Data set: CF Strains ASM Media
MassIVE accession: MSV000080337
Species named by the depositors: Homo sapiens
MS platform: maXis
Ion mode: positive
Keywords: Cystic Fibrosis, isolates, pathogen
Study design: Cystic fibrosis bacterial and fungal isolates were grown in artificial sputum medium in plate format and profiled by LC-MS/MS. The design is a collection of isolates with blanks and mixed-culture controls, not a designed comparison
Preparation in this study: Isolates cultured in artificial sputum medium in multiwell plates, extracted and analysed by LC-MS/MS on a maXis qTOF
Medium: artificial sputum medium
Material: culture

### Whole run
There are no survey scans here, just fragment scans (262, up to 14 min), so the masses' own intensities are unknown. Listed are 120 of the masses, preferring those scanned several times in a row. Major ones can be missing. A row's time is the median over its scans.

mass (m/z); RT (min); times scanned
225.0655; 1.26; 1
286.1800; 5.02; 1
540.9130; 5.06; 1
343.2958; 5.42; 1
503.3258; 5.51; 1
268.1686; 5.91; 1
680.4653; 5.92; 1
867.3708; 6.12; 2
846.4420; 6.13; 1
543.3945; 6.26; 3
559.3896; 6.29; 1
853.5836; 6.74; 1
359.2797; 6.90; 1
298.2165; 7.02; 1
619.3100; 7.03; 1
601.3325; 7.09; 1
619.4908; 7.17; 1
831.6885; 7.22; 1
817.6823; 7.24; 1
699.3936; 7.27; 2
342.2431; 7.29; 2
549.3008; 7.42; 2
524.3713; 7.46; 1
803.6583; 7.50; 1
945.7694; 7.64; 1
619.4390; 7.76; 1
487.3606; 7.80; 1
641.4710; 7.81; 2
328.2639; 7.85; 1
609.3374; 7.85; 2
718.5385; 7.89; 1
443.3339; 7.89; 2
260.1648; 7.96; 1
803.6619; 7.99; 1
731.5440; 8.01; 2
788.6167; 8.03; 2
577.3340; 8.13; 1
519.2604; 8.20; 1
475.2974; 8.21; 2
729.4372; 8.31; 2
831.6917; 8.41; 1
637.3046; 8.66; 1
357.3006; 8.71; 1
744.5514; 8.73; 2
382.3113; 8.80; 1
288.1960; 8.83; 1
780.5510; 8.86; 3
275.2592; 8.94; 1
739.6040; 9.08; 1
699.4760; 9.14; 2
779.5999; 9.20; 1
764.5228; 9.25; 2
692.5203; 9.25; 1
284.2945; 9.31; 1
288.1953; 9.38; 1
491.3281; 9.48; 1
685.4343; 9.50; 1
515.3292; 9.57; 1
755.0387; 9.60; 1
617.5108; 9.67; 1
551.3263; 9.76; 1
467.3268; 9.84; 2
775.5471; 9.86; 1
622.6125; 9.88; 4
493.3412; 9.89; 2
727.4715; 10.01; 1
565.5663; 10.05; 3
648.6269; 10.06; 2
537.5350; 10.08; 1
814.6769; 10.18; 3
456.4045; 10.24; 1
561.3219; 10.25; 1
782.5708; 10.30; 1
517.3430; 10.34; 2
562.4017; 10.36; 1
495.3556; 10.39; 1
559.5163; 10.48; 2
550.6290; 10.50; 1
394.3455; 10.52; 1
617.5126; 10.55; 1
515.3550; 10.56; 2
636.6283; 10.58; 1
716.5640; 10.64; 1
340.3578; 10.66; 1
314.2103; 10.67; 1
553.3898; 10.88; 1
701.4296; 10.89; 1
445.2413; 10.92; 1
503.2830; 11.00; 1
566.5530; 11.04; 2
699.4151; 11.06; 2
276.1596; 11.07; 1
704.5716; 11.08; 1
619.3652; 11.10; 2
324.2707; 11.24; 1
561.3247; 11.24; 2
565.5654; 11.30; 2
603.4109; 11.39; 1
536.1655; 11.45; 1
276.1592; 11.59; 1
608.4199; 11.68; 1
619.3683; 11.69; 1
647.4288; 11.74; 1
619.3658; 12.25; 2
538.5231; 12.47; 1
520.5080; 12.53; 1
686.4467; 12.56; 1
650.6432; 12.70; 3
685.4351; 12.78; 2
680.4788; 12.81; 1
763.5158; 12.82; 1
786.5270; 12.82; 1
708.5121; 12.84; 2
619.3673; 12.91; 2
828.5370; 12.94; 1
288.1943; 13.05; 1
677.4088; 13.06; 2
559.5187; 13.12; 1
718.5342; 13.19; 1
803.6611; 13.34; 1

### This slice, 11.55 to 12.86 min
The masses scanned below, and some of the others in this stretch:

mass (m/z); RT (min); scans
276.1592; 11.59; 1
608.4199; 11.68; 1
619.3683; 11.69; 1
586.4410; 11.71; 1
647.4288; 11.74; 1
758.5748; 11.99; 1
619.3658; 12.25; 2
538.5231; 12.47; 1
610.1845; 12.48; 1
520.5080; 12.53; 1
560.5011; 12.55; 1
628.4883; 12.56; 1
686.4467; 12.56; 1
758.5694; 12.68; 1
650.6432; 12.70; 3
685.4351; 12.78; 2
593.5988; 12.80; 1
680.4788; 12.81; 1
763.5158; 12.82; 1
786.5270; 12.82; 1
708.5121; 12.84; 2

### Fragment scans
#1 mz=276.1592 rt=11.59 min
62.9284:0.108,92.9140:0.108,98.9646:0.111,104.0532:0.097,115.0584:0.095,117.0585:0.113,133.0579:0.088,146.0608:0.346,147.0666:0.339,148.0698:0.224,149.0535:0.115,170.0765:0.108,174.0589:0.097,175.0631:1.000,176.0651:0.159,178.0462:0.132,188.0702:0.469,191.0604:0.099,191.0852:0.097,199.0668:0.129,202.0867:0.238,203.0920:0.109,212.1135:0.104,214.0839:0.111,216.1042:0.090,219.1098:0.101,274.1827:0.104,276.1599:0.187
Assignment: Ion C16H22NO3+, likely [M+H]+ of C16H21NO3; structure open. Confidence 0.85.
Assigned peaks: 276.1599 = precursor; 202.0867 = C12H12NO2+ (loss of C4H10O); 191.0852 = C15H11+; 188.0702 = C11H10NO2+ (loss of C5H12O); 146.0608 = C9H8NO+

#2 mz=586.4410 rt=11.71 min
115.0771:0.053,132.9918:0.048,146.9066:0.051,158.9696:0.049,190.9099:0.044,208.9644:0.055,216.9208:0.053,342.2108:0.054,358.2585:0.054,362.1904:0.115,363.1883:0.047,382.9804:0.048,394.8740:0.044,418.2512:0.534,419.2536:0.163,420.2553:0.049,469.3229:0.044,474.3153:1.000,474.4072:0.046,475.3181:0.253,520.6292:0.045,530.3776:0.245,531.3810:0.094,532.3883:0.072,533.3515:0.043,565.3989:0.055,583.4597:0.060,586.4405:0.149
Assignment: Ion formula probably C38H56N3O2+. A better scan would help confirm this. Confidence 0.87.
Assigned peaks: 586.4405 = precursor; 532.3883 = C34H50N3O2+ (loss of C4H6); 530.3776 = C34H48N3O2+ (loss of C4H8); 474.3153 = C30H40N3O2+; 469.3229 = C32H41N2O+; 418.2512 = C26H32N3O2+

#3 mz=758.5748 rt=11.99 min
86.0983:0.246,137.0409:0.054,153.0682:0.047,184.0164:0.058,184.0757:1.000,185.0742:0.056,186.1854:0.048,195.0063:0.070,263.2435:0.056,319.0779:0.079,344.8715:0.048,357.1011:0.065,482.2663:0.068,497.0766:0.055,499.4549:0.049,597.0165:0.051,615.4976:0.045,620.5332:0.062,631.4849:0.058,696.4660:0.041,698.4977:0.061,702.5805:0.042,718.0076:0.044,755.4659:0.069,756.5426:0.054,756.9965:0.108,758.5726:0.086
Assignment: Tentatively the lipid PC 34:2 (C42H80NO8P, [M+H]+). Confidence 0.66.
Assigned peaks: 758.5726 = precursor; 702.5805 = C40H81NO6P+ (loss of C2O2); 631.4849 = C39H68O4P+; 620.5332 = C35H75NO5P+; 615.4976 = C39H67O5+; 499.4549 = C34H59O2+; 186.1854 = C11H24NO+; 184.0757 = C12H10NO+; 184.0164 = C7H7NO3P+; 153.0682 = C5H14O3P+

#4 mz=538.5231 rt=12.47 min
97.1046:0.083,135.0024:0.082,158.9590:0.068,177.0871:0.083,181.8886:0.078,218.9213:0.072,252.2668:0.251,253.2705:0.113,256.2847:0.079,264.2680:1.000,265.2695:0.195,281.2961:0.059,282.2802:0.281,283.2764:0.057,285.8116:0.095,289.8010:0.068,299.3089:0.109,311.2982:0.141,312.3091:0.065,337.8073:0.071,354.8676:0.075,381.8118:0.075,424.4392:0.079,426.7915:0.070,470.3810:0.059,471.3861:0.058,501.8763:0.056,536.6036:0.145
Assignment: Probably Cer 34:1;O2, C34H67NO3, as [M+H]+. Confidence 0.90.
Assigned peaks: 282.2802 = C18H36NO+; 264.2680 = C18H34N+; 252.2668 = C17H34N+

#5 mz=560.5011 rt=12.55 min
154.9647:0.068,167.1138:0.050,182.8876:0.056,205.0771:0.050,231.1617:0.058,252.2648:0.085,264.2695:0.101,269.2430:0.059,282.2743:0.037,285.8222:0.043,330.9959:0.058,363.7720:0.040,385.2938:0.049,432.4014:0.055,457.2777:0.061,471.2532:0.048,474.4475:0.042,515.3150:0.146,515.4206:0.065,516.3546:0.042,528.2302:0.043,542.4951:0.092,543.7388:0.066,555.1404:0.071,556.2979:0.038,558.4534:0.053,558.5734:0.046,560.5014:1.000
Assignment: Ion formula C34H67NNaO3+; adduct and structure open. Another ion of the same compound would help confirm this.

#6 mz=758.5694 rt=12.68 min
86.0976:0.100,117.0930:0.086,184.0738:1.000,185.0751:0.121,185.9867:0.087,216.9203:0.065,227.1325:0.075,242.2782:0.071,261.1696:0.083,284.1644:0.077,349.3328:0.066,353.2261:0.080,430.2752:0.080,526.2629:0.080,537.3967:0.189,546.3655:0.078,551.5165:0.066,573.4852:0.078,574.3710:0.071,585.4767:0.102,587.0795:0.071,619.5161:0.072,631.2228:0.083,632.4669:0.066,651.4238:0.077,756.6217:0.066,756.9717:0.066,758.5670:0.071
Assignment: Probably PC 34:2, C42H80NO8P, as [M+H]+. Confidence 0.74.
Assigned peaks: 758.5670 = precursor; 632.4669 = C34H67NO7P+; 573.4852 = C37H65O4+; 551.5165 = C39H67O+; 430.2752 = C22H41NO5P+; 261.1696 = C13H25O5+; 184.0738 = C5H15NO4P+; 86.0976 = C5H12N+

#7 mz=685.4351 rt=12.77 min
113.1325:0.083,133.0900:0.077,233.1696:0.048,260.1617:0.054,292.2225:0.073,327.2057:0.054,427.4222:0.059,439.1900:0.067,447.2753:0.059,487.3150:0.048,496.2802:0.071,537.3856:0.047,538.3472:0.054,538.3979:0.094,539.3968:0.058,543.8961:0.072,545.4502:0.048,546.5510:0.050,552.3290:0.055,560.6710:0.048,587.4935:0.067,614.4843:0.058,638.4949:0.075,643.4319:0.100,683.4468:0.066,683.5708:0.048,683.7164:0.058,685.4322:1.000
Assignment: Ion formula C42H63NaO4P+; adduct and structure open. Another ion of the same compound would help confirm this.

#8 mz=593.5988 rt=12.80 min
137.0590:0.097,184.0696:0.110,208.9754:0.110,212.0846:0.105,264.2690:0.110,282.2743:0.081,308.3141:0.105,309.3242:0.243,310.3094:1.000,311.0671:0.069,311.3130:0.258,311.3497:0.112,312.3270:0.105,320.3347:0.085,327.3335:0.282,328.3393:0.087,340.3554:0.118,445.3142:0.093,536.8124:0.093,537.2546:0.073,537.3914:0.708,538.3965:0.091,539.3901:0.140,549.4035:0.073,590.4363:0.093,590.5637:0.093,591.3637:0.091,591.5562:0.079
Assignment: Tentatively CCCCCCCCCCCCCCCCCC(=O)NCCNC(=O)CCCCCCCCCCCCCCCCC or a related isomer (C38H76N2O2, [M+H]+).

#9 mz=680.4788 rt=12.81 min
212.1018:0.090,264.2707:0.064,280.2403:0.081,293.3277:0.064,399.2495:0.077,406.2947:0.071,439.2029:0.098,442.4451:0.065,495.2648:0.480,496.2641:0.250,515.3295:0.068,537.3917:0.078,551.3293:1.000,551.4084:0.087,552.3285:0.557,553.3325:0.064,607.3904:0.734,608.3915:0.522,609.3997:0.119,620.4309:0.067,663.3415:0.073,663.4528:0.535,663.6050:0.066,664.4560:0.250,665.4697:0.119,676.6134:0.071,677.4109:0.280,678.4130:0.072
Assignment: Ion formula probably C42H67NO4P+. Confidence 0.86. Class: Organic phosphoric acids and derivatives.
Assigned peaks: 663.4528 = C42H64O4P+ (loss of NH3); 608.3915 = C37H55NO4P+ (loss of C5H12); 607.3904 = C38H56O4P+ (loss of C4H11N); 552.3285 = C33H47NO4P+; 551.3293 = C34H48O4P+; 515.3295 = C31H48O4P+; 496.2641 = C29H39NO4P+; 495.2648 = C30H40O4P+; 439.2029 = C26H32O4P+; 264.2707 = C18H34N+

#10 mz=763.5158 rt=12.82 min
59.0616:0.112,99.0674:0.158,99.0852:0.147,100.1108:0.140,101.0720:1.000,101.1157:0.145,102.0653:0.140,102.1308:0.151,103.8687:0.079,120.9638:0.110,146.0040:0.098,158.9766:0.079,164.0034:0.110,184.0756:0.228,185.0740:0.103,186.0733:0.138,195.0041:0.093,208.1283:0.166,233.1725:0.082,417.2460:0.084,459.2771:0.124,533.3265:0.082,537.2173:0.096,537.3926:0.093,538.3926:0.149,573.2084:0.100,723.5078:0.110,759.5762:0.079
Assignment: By mass alone: 102.0653 C3H8N3O+, 101.0720 C4H9N2O+, 100.1108 C6H14N+, 59.0616 C2H7N2+. Formula: undetermined. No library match.

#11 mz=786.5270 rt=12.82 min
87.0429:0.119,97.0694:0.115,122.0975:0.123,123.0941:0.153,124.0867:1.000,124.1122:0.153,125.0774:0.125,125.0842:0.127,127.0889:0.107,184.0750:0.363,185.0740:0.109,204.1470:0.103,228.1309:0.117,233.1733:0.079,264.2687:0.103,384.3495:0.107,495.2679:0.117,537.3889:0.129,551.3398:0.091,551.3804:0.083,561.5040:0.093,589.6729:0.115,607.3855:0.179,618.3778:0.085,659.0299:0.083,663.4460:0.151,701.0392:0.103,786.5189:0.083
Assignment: Ion formula probably C42H77NO10P+. A better scan would help confirm this.

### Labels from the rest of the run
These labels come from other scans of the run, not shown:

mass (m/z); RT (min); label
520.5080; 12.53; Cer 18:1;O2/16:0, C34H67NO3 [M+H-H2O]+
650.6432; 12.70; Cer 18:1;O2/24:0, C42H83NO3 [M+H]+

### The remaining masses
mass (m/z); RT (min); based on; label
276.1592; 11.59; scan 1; probably C16H21NO3 [M+H]+
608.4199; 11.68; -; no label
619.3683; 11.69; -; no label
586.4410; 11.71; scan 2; tentatively C38H56N3O2+
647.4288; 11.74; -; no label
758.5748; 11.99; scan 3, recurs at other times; tentatively PC 34:2, C42H80NO8P [M+H]+ (perhaps background, or a peak's tail)
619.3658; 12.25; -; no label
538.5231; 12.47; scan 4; likely Cer 34:1;O2, C34H67NO3 [M+H]+
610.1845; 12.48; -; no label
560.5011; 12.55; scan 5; probably C34H67NNaO3+
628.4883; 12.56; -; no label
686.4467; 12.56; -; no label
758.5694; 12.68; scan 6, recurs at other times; likely PC 34:2, C42H80NO8P [M+H]+ (perhaps background, or a peak's tail)
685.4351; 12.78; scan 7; probably C42H63NaO4P+
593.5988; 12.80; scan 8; tentatively CCCCCCCCCCCCCCCCCC(=O)NCCNC(=O)CCCCCCCCCCCCCCCCC or an isomer, C38H76N2O2 [M+H]+, usually a lab contaminant
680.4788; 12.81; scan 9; tentatively C42H67NO4P+
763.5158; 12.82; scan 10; no label
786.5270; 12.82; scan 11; tentatively C42H77NO10P+
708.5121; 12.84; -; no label